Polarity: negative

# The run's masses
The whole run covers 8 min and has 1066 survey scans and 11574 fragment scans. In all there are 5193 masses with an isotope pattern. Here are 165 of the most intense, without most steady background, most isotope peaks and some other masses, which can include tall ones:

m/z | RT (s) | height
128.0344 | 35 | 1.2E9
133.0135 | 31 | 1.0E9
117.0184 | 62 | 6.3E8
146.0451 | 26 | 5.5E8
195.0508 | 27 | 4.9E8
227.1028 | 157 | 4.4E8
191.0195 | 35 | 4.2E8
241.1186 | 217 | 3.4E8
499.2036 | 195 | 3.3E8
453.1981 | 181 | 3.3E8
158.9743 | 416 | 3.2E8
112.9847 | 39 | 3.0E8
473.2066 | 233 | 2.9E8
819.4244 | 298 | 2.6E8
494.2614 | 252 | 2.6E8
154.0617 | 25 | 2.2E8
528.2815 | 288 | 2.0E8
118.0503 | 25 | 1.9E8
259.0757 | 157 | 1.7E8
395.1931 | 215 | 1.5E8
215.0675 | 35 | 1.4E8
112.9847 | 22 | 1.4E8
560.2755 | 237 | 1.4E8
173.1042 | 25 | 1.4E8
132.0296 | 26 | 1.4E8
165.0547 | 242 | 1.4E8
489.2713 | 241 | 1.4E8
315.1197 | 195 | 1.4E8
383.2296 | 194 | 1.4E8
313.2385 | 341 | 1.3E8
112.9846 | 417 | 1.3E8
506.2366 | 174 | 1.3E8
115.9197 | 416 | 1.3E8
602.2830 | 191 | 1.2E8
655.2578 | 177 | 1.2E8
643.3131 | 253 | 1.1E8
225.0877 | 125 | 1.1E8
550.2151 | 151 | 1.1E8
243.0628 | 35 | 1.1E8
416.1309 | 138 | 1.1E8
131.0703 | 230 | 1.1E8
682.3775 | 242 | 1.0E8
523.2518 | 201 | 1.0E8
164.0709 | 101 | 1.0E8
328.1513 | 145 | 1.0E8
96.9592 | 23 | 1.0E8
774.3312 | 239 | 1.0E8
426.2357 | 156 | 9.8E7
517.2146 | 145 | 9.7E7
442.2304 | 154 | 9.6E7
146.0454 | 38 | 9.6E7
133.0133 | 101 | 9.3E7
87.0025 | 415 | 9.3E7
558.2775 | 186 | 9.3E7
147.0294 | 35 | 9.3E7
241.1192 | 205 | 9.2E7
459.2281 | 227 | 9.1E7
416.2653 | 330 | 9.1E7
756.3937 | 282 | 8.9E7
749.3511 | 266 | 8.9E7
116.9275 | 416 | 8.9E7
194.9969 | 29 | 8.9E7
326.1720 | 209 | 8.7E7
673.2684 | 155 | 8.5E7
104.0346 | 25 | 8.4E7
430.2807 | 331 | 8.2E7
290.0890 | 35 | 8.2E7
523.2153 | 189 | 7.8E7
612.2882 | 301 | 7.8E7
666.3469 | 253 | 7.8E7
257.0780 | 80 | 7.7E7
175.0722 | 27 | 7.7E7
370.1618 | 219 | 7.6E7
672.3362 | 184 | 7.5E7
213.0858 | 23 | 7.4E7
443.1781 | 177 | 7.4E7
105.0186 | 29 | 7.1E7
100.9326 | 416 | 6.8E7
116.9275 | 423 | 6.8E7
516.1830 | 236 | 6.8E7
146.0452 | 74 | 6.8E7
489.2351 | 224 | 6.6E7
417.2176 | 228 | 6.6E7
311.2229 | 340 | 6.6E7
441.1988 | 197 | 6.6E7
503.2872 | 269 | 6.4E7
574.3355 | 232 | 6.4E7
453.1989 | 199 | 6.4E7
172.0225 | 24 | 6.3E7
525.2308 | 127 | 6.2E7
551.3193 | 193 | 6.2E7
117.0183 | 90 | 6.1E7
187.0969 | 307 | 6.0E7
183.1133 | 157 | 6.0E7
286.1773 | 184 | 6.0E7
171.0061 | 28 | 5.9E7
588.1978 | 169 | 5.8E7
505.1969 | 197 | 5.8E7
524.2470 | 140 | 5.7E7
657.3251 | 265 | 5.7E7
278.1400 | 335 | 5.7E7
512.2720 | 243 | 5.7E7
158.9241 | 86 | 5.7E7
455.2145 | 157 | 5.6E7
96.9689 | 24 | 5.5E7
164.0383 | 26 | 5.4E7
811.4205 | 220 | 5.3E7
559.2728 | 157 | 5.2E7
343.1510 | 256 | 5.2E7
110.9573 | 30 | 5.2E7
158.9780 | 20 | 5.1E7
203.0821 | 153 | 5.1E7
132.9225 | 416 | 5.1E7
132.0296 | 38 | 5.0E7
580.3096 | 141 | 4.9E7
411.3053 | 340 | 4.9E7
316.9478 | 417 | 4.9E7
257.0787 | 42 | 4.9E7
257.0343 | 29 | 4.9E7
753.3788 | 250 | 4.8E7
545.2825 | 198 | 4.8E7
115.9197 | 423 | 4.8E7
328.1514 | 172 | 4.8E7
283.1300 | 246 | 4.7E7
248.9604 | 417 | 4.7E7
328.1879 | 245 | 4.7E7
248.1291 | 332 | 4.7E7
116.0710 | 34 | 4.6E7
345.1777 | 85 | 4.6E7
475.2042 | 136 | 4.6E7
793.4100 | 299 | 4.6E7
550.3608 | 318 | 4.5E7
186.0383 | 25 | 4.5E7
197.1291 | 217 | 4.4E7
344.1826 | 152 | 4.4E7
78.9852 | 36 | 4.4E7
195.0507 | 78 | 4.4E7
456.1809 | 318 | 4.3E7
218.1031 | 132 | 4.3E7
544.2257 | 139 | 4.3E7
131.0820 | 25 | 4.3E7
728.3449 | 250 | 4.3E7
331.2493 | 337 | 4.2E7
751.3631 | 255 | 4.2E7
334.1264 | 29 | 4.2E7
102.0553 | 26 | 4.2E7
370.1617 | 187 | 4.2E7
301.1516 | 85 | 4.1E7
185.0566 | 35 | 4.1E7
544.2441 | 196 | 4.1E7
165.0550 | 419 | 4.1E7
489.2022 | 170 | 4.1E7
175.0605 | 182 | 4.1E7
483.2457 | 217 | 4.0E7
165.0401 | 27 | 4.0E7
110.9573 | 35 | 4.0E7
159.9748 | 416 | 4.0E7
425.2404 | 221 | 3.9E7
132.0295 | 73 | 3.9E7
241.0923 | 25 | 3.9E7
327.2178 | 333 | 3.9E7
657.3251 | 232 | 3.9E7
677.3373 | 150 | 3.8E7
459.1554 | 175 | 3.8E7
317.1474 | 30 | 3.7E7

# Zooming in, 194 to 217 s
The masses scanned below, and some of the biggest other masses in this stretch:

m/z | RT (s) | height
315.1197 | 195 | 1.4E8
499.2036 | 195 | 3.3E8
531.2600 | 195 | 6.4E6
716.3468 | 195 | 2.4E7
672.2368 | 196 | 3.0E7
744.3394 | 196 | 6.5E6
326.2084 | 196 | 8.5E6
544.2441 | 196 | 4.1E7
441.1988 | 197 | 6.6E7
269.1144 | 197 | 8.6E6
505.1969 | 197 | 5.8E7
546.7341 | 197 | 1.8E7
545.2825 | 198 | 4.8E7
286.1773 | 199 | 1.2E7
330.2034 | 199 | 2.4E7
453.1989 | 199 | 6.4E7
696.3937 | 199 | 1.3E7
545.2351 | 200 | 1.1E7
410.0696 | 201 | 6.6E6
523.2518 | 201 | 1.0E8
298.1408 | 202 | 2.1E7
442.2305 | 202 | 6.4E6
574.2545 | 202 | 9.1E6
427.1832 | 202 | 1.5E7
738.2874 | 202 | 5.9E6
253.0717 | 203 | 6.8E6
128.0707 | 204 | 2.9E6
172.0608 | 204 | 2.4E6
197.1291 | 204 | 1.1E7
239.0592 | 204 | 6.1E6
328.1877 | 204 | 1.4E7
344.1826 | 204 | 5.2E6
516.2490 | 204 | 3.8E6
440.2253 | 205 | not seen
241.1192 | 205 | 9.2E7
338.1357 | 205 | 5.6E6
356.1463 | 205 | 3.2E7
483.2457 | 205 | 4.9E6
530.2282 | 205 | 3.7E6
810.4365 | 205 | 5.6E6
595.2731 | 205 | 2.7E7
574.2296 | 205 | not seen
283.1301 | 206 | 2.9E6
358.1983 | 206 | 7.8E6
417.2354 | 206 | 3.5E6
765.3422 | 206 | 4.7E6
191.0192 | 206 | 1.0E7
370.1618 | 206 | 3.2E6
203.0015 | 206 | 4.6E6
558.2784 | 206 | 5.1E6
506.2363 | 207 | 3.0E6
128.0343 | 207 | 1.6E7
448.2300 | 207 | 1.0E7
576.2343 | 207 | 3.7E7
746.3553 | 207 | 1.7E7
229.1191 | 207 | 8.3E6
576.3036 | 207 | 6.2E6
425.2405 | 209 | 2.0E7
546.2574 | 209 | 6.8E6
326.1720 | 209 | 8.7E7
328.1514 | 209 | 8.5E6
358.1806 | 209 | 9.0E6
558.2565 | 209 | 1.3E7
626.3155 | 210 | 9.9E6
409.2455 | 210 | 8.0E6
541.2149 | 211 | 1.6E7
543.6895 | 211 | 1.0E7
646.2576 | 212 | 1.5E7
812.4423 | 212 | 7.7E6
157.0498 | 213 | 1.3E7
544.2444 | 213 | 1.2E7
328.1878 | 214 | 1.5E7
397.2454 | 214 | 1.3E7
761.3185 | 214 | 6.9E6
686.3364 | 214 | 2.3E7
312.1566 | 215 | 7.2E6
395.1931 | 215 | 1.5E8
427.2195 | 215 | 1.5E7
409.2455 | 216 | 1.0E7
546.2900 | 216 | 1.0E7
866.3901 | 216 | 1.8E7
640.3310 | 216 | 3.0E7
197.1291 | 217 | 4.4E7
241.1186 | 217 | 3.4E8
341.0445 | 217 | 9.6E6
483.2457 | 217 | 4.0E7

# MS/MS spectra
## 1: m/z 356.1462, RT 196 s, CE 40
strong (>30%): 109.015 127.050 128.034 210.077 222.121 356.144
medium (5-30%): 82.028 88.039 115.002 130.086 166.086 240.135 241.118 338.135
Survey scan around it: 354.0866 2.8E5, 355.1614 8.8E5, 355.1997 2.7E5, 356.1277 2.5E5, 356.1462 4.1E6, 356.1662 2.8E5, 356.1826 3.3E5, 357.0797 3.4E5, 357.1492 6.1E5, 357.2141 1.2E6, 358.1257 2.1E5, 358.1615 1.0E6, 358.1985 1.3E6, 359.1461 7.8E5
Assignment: Ion C15H22N3O7-, likely [M-H]- of C15H23N3O7; structure open. A better scan would help confirm this.
Peak assignments:
- m/z 356.144 precursor
- m/z 338.135 C15H20N3O6- loss of H2O
- m/z 241.118 C11H17N2O4-
- m/z 210.077 C10H12NO4-
- m/z 166.086 C9H12NO2-
- m/z 130.086 C6H12NO2-
- m/z 128.034 C5H6NO3-
- m/z 127.050 C5H7N2O2-
- m/z 115.002 C4H3O4-
- m/z 88.039 C3H6NO2-
- m/z 82.028 C4H4NO-

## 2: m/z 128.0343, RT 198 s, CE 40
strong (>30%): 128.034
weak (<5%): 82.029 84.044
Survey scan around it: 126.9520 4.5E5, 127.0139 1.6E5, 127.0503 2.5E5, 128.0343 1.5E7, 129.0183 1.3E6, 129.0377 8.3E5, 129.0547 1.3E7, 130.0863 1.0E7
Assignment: Ion formula C5H6NO3-; adduct and structure open. Class: Carboxylic acids and derivatives. May be an in-source fragment.
Peak assignments:
- m/z 128.034 precursor
- m/z 84.044 C4H6NO- loss of CO2
- m/z 82.029 C4H4NO- loss of CH2O2

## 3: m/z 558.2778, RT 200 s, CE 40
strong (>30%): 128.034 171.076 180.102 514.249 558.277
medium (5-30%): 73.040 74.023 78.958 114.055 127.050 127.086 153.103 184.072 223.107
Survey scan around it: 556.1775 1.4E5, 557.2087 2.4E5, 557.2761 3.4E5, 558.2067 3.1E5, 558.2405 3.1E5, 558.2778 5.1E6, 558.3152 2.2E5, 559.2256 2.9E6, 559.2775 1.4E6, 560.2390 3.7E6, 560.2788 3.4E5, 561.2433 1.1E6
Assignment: Ion formula C24H40N5O10-; adduct and structure open. Class: Polypeptides.
Peak assignments:
- m/z 558.277 precursor
- m/z 514.249 C22H36N5O9- loss of C2H4O
- m/z 223.107 C11H15N2O3-
- m/z 184.072 C7H10N3O3-
- m/z 180.102 C10H14NO2-
- m/z 171.076 C7H11N2O3-
- m/z 153.103 C8H13N2O-
- m/z 128.034 C5H6NO3-
- m/z 127.086 C6H11N2O-
- m/z 127.050 C5H7N2O2-
- m/z 114.055 C5H8NO2-
- m/z 74.023 C2H4NO2-
- m/z 73.040 C2H5N2O-

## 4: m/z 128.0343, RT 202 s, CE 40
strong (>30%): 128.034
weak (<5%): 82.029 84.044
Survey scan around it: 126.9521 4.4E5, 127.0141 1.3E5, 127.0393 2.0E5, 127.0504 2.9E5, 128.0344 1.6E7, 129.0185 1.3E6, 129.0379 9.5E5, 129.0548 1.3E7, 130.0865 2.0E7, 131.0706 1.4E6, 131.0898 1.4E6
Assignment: Ion formula C5H6NO3-; adduct and structure open. Class: Carboxylic acids and derivatives. May be an in-source fragment.
Peak assignments:
- m/z 128.034 precursor
- m/z 84.044 C4H6NO- loss of CO2
- m/z 82.029 C4H4NO- loss of CH2O2

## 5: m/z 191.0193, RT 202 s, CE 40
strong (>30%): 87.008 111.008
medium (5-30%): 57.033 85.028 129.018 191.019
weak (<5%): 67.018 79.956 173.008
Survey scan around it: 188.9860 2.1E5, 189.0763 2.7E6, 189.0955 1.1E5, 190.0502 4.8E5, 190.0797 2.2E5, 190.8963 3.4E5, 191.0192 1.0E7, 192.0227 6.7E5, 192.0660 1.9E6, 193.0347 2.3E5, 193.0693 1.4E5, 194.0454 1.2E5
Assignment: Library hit: Citric acid; C6H8O7; [M-H]-; O=C(O)CC(O)(CC(=O)O)C(=O)O. Belongs to Carboxylic acids and derivatives.
Peak assignments:
- m/z 191.019 precursor
- m/z 173.008 C6H5O6- loss of H2O
- m/z 129.018 C5H5O4- loss of CH2O3
- m/z 111.008 C5H3O3- loss of CH4O4
- m/z 87.008 C3H3O3-
- m/z 85.028 C4H5O2-
- m/z 57.033 C3H5O-

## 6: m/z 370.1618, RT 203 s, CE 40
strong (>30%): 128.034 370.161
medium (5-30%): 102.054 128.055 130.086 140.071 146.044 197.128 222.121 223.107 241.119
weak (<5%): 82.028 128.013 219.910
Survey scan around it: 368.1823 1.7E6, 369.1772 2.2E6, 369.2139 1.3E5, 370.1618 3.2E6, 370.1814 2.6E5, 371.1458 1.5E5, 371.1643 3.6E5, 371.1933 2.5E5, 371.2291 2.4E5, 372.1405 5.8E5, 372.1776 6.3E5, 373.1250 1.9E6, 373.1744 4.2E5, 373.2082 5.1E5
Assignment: Ion formula C16H24N3O7-; adduct and structure open. Class: Polypeptides.
Peak assignments:
- m/z 370.161 precursor
- m/z 223.107 C11H15N2O3-
- m/z 222.121 C11H16N3O2-
- m/z 197.128 C10H17N2O2-
- m/z 146.044 C5H8NO4-
- m/z 140.071 C7H10NO2-
- m/z 130.086 C6H12NO2-
- m/z 128.034 C5H6NO3-
- m/z 102.054 C4H8NO2-
- m/z 82.028 C4H4NO-

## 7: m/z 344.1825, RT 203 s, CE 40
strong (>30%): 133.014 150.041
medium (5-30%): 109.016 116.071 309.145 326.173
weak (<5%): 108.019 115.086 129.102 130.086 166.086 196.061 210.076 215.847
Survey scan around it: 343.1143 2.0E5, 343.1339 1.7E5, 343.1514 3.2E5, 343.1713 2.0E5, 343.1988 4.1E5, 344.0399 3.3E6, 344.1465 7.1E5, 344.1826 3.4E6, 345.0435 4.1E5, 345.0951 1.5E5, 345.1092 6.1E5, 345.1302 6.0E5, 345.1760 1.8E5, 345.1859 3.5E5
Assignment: Ion formula C15H26N3O6-; adduct and structure open. This ion alone may not settle the call.
Peak assignments:
- m/z 309.145 C15H21N2O5- loss of H2O + NH3
- m/z 133.014 C4H5O5-
- m/z 130.086 C6H12NO2-
- m/z 116.071 C5H10NO2-
- m/z 115.086 C5H11N2O-

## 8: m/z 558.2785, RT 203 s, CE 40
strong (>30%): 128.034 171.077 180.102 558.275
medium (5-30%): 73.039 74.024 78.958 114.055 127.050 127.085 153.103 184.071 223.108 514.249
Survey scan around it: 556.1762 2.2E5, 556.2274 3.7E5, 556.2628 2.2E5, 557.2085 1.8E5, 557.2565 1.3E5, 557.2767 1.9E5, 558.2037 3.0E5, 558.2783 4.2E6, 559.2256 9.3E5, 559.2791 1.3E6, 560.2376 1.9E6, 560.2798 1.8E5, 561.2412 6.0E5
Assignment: Ion formula C24H40N5O10-; adduct and structure open. Class: Polypeptides.
Peak assignments:
- m/z 558.275 precursor
- m/z 514.249 C22H36N5O9- loss of C2H4O
- m/z 223.108 C11H15N2O3-
- m/z 184.071 C7H10N3O3-
- m/z 180.102 C10H14NO2-
- m/z 171.077 C7H11N2O3-
- m/z 153.103 C8H13N2O-
- m/z 128.034 C5H6NO3-
- m/z 127.050 C5H7N2O2-
- m/z 114.055 C5H8NO2-
- m/z 74.024 C2H4NO2-
- m/z 73.039 C2H5N2O-

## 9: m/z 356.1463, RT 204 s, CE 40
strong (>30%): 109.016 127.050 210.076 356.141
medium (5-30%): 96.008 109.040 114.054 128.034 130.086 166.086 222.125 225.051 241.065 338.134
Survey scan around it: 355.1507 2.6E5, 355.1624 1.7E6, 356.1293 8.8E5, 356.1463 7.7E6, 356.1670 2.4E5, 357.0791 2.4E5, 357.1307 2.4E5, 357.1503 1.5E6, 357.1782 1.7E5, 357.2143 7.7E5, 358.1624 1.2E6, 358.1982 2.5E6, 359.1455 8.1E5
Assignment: Ion C15H22N3O7-, likely [M-H]- of C15H23N3O7; structure open.
Chance of each structure for C15H23N3O7 [M-H]-:
- CCC(C)C(NC(=O)C(CC(=O)O)NC(=O)C1CCC(=O)N1)C(=O)O (in silico), p=14%
- CC(C)CC(NC(=O)C(CC(=O)O)NC(=O)C1CCC(=O)N1)C(=O)O (in silico), p=5%
- other, p=81%
Peak assignments:
- m/z 356.141 precursor
- m/z 338.134 C15H20N3O6- loss of H2O
- m/z 225.051 C9H9N2O5-
- m/z 210.076 C10H12NO4-
- m/z 166.086 C9H12NO2-
- m/z 130.086 C6H12NO2-
- m/z 128.034 C5H6NO3-
- m/z 127.050 C5H7N2O2-
- m/z 114.054 C5H8NO2-
- m/z 109.040 C5H5N2O-
- m/z 96.008 C4H2NO2-

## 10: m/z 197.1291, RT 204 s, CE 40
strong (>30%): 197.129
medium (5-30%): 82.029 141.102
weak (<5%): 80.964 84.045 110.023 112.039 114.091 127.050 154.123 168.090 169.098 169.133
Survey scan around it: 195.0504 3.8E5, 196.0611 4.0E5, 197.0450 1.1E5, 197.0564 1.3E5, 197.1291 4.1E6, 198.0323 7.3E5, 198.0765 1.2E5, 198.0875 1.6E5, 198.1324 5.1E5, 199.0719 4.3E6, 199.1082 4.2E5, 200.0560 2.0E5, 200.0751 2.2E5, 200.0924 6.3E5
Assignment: Ion formula C10H17N2O2-; adduct and structure open. Class: Carboxylic acids and derivatives. May be an in-source fragment.
Peak assignments:
- m/z 197.129 precursor
- m/z 169.133 C9H17N2O- loss of CO
- m/z 169.098 C8H13N2O2- loss of C2H4
- m/z 154.123 C9H16NO- loss of HNCO
- m/z 141.102 C7H13N2O- loss of C3H4O
- m/z 127.050 C5H7N2O2- loss of C5H10
- m/z 114.091 C6H12NO- loss of C4H5NO
- m/z 84.045 C4H6NO-
- m/z 82.029 C4H4NO-

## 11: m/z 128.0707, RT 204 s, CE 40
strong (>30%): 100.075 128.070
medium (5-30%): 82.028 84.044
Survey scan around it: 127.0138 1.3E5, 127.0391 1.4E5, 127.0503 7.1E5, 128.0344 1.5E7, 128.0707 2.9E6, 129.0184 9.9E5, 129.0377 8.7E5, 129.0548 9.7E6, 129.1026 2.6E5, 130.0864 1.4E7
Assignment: Tentative composition C6H10NO2-. The spectrum may be mixed.
Peak assignments:
- m/z 128.070 precursor
- m/z 100.075 C5H10NO- loss of CO
- m/z 84.044 C4H6NO- loss of C2H4O
- m/z 82.028 C4H4NO- loss of C2H6O

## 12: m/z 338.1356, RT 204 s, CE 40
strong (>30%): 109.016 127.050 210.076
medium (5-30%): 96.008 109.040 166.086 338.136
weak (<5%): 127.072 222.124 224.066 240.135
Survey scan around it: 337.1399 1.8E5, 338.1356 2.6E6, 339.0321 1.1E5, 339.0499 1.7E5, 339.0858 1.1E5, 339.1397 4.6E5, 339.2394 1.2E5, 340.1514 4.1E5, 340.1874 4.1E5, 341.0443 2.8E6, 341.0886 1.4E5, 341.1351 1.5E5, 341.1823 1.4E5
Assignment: Elutes with scan 1, and together they fit one molecule, C15H23N3O7, as [M-H]- there and [M-H-H2O]- here. So this ion is probably C15H20N3O6-.
Peak assignments:
- m/z 338.136 precursor
- m/z 210.076 C10H12NO4-
- m/z 166.086 C9H12NO2-
- m/z 127.050 C5H7N2O2-
- m/z 109.040 C5H5N2O-
- m/z 96.008 C4H2NO2-

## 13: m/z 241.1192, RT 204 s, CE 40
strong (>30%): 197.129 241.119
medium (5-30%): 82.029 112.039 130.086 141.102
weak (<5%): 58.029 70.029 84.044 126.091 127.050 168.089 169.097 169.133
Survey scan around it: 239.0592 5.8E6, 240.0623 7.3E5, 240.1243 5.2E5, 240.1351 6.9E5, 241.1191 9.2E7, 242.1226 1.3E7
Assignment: Ion formula C11H17N2O4-; adduct and structure open. Class: Carboxylic acids and derivatives. May be an in-source fragment.
Peak assignments:
- m/z 241.119 precursor
- m/z 197.129 C10H17N2O2- loss of CO2
- m/z 169.097 C8H13N2O2- loss of C3H4O2
- m/z 141.102 C7H13N2O-
- m/z 130.086 C6H12NO2-
- m/z 112.039 C5H6NO2-
- m/z 82.029 C4H4NO-
- m/z 70.029 C3H4NO-

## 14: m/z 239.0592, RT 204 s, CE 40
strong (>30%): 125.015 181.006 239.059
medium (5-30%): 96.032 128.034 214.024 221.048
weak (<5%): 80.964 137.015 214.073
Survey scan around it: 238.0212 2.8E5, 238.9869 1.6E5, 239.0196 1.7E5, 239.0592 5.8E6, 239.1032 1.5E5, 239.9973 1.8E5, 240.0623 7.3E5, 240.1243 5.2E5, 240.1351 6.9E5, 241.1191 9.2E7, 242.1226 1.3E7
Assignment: Ion C11H12ClN2O2-; neutral C11H13ClN2O2, RDBE 6; structure open.
Peak assignments:
- m/z 239.059 precursor
- m/z 221.048 C11H10ClN2O- loss of H2O
- m/z 181.006 C9H6ClO2- loss of C2H6N2
- m/z 125.015 C7H6Cl-

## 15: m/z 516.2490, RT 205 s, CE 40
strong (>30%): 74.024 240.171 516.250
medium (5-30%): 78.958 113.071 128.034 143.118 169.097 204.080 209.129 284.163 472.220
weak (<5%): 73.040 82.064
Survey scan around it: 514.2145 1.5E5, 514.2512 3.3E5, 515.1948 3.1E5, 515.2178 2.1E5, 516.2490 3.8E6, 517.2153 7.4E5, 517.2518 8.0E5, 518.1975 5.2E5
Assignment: Small ions: 74.024 C2H4NO2-, 73.040 C2H5N2O-. Possible markers: 74.024 (glycinate). Tentative formulas, best first: C30H34N3O5-, score 0.37. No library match.

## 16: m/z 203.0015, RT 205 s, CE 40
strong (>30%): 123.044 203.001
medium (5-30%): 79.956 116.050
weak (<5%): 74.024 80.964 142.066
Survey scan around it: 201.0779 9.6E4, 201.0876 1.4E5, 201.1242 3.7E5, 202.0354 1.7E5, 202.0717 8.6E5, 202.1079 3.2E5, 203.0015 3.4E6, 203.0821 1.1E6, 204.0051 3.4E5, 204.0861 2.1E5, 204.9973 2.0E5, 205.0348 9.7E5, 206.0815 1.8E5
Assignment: Ion C7H7O5S-, likely [M-H]- of C7H8O5S; structure open. Class: Organic sulfuric acids and derivatives.
Peak assignments:
- m/z 203.001 precursor
- m/z 123.044 C7H7O2- loss of SO3

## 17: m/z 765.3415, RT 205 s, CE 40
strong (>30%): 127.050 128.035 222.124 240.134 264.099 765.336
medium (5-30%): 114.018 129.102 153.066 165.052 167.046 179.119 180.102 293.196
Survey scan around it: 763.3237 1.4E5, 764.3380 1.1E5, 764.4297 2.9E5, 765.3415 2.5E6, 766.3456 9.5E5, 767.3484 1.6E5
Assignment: Small ions: 128.035 C5H6NO3-, 114.018 C4H4NO3-. Formula: undetermined. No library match.

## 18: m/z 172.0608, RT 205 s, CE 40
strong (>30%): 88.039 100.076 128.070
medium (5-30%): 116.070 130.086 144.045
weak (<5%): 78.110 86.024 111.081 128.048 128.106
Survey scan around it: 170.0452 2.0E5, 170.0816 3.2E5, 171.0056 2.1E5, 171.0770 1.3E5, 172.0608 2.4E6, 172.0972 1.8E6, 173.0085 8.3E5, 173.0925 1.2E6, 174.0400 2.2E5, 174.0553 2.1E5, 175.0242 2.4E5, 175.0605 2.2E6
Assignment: Ion formula C7H10NO4-; adduct and structure open.
Peak assignments:
- m/z 128.070 C6H10NO2- loss of CO2
- m/z 116.070 C5H10NO2- loss of C2O2
- m/z 100.076 C5H10NO- loss of C2O3
- m/z 88.039 C3H6NO2- loss of C4H4O2
- m/z 86.024 C3H4NO2- loss of C4H6O2

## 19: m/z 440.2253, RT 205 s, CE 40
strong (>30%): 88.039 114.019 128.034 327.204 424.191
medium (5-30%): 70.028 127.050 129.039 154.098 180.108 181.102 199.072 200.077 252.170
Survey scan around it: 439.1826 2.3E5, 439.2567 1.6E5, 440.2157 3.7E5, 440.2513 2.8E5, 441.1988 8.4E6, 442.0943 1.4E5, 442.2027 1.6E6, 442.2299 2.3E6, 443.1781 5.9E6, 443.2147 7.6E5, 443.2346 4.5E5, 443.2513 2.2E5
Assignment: Small ions: 128.034 C5H6NO3-, 114.019 C4H4NO3-, 88.039 C3H6NO2-, 70.028 C3H4NO-. Formula: undetermined. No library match.

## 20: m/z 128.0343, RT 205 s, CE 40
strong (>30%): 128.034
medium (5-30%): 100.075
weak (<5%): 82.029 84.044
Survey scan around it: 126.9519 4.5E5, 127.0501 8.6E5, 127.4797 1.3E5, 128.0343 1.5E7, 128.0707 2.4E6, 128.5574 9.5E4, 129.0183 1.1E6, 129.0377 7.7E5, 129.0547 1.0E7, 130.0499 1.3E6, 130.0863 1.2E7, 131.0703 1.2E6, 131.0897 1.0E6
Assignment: Ion formula C5H6NO3-; adduct and structure open. May be an in-source fragment.

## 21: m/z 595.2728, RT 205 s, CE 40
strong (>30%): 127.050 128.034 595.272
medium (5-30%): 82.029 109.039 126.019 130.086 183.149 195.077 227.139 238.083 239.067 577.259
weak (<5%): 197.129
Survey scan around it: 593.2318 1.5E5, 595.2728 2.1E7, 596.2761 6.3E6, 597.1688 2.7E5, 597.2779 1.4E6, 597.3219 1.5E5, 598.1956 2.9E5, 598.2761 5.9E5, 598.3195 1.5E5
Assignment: Losses from the precursor: H2O to 577.259. Small ions: 128.034 C5H6NO3-, 126.019 C5H4NO3-. Formula: undetermined. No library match.

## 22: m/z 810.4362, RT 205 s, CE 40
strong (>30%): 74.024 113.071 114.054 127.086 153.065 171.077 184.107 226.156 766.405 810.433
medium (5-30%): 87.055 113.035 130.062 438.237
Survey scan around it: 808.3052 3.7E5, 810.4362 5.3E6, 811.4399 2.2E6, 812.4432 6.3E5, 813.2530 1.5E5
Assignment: Small ions: 87.055 C3H7N2O-, 74.024 C2H4NO2-. Possible markers: 74.024 (glycinate). Formula: undetermined. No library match.

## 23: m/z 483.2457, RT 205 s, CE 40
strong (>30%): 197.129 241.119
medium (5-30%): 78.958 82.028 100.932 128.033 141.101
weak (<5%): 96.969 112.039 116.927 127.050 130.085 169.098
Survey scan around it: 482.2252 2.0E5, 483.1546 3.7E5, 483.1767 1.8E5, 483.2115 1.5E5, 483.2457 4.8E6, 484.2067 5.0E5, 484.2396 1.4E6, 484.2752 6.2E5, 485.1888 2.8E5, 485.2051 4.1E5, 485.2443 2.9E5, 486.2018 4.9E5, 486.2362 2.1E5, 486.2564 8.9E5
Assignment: Tentative composition C22H35N4O8-.
Peak assignments:
- m/z 241.119 C11H17N2O4-
- m/z 197.129 C10H17N2O2-
- m/z 169.098 C8H13N2O2-
- m/z 141.101 C7H13N2O-
- m/z 130.085 C6H12NO2-
- m/z 128.033 C5H6NO3-
- m/z 112.039 C5H6NO2-
- m/z 82.028 C4H4NO-

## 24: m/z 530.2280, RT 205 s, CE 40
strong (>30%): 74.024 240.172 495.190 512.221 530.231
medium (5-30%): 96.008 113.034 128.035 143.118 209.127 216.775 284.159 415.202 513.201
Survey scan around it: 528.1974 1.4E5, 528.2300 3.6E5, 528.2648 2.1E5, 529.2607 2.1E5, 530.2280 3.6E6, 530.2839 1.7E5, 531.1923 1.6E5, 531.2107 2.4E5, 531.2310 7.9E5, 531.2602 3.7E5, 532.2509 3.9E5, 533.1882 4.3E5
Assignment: Losses from the precursor: H2O + NH3 to 495.190. Small ions: 128.035 C5H6NO3-, 96.008 C4H2NO2-, 74.024 C2H4NO2-. Possible markers: 74.024 (glycinate). Tentative formulas, best first: C27H36N3O6S-, score 0.09. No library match.

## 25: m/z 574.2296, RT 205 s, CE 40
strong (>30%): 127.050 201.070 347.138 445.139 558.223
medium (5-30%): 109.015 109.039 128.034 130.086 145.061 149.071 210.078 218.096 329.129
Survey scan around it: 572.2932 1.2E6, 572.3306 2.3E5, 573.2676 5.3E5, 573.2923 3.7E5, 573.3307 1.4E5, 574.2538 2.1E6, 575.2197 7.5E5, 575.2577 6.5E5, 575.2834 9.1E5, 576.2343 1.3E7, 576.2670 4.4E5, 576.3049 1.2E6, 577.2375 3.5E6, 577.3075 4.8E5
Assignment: Small ions: 128.034 C5H6NO3-. Formula: undetermined. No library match.

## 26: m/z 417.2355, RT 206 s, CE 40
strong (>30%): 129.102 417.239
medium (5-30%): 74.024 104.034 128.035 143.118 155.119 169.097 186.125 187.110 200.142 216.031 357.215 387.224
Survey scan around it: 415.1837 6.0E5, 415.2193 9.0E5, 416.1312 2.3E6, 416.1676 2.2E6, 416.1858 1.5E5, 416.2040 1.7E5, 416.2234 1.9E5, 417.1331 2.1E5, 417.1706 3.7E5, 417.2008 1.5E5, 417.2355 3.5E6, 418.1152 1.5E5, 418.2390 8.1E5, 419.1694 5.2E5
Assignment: Losses from the precursor: CH2O to 387.224. Small ions: 155.119 C8H15N2O-, 104.034 C3H6NO3-, 74.024 C2H4NO2-. Possible markers: 74.024 (glycinate). Tentative formulas, best first: C18H33N4O7-, score 0.10. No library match.

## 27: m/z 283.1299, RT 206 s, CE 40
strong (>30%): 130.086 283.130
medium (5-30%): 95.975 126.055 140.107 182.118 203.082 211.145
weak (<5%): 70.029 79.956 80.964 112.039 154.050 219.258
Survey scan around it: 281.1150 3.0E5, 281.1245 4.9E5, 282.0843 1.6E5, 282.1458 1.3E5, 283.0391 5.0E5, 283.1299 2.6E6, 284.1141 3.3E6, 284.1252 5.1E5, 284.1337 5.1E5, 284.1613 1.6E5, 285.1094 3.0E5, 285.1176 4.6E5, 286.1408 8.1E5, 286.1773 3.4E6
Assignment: Tentative composition C13H19N2O5-.
Peak assignments:
- m/z 283.130 precursor
- m/z 211.145 C11H19N2O2- loss of C2O3
- m/z 203.082 C11H11N2O2-
- m/z 182.118 C10H16NO2-
- m/z 154.050 C7H8NO3-
- m/z 140.107 C8H14NO-
- m/z 130.086 C6H12NO2-
- m/z 126.055 C6H8NO2-
- m/z 112.039 C5H6NO2-
- m/z 70.029 C3H4NO-

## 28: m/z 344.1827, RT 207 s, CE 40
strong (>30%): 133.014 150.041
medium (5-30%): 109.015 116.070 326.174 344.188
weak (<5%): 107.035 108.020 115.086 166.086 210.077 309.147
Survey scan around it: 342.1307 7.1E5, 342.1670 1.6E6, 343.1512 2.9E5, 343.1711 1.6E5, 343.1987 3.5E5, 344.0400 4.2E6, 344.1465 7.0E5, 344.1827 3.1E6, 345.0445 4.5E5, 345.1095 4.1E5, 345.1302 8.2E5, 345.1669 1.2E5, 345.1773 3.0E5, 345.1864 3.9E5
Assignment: Tentative composition C15H26N3O6-. This ion alone may not settle the call. The spectrum may be mixed.
Peak assignments:
- m/z 210.077 C10H12NO4-
- m/z 133.014 C4H5O5-
- m/z 116.070 C5H10NO2-

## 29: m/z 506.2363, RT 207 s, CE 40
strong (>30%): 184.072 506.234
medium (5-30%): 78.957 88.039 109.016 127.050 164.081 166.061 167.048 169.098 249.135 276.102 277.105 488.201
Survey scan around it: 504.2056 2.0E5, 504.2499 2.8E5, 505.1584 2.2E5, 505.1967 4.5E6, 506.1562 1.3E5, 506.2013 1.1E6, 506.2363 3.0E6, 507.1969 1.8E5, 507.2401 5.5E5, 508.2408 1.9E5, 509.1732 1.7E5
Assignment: Ion C22H32N7O7-, likely [M-H]- of C22H33N7O7; structure open.
Peak assignments:
- m/z 506.234 precursor
- m/z 184.072 C7H10N3O3-
- m/z 169.098 C8H13N2O2-
- m/z 166.061 C7H8N3O2-
- m/z 164.081 C8H10N3O-
- m/z 127.050 C5H7N2O2-
- m/z 88.039 C3H6NO2-

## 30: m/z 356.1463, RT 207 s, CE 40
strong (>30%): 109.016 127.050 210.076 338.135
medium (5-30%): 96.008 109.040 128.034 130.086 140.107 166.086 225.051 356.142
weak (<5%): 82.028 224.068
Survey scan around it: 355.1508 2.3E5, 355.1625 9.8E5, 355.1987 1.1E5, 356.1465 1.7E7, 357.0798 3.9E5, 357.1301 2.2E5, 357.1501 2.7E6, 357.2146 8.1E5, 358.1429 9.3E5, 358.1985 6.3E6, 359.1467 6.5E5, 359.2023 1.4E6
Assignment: Ion C15H22N3O7-, likely [M-H]- of C15H23N3O7; structure open.
Chance of each structure for C15H23N3O7 [M-H]-:
- CCC(C)C(NC(=O)C(CC(=O)O)NC(=O)C1CCC(=O)N1)C(=O)O (in silico), p=14%
- CC(C)CC(NC(=O)C(CC(=O)O)NC(=O)C1CCC(=O)N1)C(=O)O (in silico), p=5%
- other, p=81%
Peak assignments:
- m/z 356.142 precursor
- m/z 338.135 C15H20N3O6- loss of H2O
- m/z 225.051 C9H9N2O5-
- m/z 210.076 C10H12NO4-
- m/z 166.086 C9H12NO2-
- m/z 140.107 C8H14NO-
- m/z 130.086 C6H12NO2-
- m/z 128.034 C5H6NO3-
- m/z 127.050 C5H7N2O2-
- m/z 109.040 C5H5N2O-
- m/z 96.008 C4H2NO2-
- m/z 82.028 C4H4NO-

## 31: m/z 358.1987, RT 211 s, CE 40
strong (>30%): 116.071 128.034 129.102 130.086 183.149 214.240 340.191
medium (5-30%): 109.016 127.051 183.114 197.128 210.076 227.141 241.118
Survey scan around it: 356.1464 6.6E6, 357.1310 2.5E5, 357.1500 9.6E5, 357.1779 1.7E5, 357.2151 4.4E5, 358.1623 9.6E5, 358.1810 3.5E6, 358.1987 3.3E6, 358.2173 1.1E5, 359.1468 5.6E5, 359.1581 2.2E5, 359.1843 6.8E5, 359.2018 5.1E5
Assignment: Ion C16H28N3O6-, likely [M-H]- of C16H29N3O6; structure open.
Peak assignments:
- m/z 241.118 C11H17N2O4-
- m/z 210.076 C10H12NO4-
- m/z 197.128 C10H17N2O2-
- m/z 183.149 C10H19N2O-
- m/z 130.086 C6H12NO2-
- m/z 129.102 C6H13N2O-
- m/z 128.034 C5H6NO3-
- m/z 127.051 C5H7N2O2-
- m/z 116.071 C5H10NO2-

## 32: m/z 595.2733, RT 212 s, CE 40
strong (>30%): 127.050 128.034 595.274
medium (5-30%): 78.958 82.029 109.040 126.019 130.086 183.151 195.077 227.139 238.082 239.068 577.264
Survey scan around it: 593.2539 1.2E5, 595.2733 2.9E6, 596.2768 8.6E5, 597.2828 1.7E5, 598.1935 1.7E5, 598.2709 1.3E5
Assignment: Small ions: 128.034 C5H6NO3-, 126.019 C5H4NO3-, 82.029 C4H4NO-. Formula: undetermined. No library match.

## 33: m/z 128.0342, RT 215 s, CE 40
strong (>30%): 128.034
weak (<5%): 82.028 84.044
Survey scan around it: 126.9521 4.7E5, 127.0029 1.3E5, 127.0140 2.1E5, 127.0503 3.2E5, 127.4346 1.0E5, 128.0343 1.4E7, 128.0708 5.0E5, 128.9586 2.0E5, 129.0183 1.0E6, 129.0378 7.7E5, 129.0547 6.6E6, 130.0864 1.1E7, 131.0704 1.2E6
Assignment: Ion formula C5H6NO3-; adduct and structure open. Class: Carboxylic acids and derivatives. May be an in-source fragment.
Peak assignments:
- m/z 128.034 precursor
- m/z 84.044 C4H6NO- loss of CO2
- m/z 82.028 C4H4NO- loss of CH2O2

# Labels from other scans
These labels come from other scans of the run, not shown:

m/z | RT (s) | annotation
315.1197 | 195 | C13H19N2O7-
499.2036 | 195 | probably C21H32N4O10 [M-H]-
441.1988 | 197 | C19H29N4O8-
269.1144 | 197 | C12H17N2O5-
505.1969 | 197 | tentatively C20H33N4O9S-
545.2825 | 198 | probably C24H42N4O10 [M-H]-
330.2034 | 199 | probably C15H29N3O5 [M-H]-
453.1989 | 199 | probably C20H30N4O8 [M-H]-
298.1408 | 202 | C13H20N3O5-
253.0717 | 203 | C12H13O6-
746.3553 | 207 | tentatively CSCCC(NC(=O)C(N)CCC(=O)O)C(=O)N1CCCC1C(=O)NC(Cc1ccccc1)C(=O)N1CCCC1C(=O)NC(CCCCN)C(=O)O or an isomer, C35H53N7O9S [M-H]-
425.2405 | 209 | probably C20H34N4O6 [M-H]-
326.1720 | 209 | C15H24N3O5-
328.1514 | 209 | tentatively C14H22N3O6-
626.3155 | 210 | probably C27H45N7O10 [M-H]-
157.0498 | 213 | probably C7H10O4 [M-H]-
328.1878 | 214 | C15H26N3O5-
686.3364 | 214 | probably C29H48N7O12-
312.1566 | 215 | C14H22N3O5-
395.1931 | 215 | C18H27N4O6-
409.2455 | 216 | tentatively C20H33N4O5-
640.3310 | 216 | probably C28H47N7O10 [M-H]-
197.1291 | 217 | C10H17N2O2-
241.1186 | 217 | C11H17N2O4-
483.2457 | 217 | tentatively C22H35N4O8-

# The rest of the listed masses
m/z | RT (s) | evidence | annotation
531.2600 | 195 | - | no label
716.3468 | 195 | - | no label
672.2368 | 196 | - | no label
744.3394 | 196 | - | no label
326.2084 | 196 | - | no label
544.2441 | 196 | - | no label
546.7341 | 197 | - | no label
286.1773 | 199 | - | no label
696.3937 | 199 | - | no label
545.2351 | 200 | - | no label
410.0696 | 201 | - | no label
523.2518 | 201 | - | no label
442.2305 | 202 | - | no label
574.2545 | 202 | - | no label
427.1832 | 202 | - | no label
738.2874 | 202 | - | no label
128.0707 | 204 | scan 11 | tentatively C6H10NO2- (the spectrum may be mixed)
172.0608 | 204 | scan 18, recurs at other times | C7H10NO4- (perhaps background, or a peak's tail)
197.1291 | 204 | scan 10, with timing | C10H17N2O2-, probably an in-source fragment of the molecule that gives 241.1192 (C11H17N2O4-)
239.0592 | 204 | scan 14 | C11H12ClN2O2-
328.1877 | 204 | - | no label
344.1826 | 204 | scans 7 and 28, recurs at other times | probably C15H26N3O6- (perhaps background, or a peak's tail)
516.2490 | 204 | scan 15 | no label
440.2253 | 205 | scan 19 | no label
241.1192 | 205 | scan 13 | C11H17N2O4-
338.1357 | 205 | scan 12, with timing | probably [M-H-H2O]- of the molecule that gives 356.1463 (C15H23N3O7)
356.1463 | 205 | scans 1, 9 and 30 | probably C15H23N3O7 [M-H]-
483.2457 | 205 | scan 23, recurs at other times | tentatively C22H35N4O8- (perhaps background, or a peak's tail)
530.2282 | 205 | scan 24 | no label
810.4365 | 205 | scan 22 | no label
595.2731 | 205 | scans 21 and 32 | no label
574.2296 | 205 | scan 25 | no label
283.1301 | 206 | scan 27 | tentatively C13H19N2O5-
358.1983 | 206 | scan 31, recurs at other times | probably C16H29N3O6 [M-H]- (perhaps background, or a peak's tail)
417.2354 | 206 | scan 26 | no label
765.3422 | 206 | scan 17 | no label
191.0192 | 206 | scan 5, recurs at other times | putatively Citric acid, C6H8O7 [M-H]- (perhaps background, or a peak's tail)
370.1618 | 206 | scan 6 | C16H24N3O7-
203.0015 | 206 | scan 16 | probably C7H8O5S [M-H]-
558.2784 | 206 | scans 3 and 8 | C24H40N5O10-
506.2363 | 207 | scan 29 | probably C22H33N7O7 [M-H]-
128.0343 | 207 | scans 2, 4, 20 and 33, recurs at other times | C5H6NO3- (perhaps background, or a peak's tail)
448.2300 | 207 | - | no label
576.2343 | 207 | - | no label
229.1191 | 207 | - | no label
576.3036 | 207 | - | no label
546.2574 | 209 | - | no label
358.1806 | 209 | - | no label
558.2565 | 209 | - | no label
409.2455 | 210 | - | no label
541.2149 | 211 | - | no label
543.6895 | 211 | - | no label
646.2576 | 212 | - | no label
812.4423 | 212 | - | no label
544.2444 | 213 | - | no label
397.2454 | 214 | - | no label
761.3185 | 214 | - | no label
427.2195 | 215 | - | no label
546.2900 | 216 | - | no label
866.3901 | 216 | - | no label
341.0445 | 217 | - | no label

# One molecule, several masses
- At 205 s, 2 masses probably come from one molecule, C15H23N3O7: 356.1463 [M-H]- and 338.1357 [M-H-H2O]-.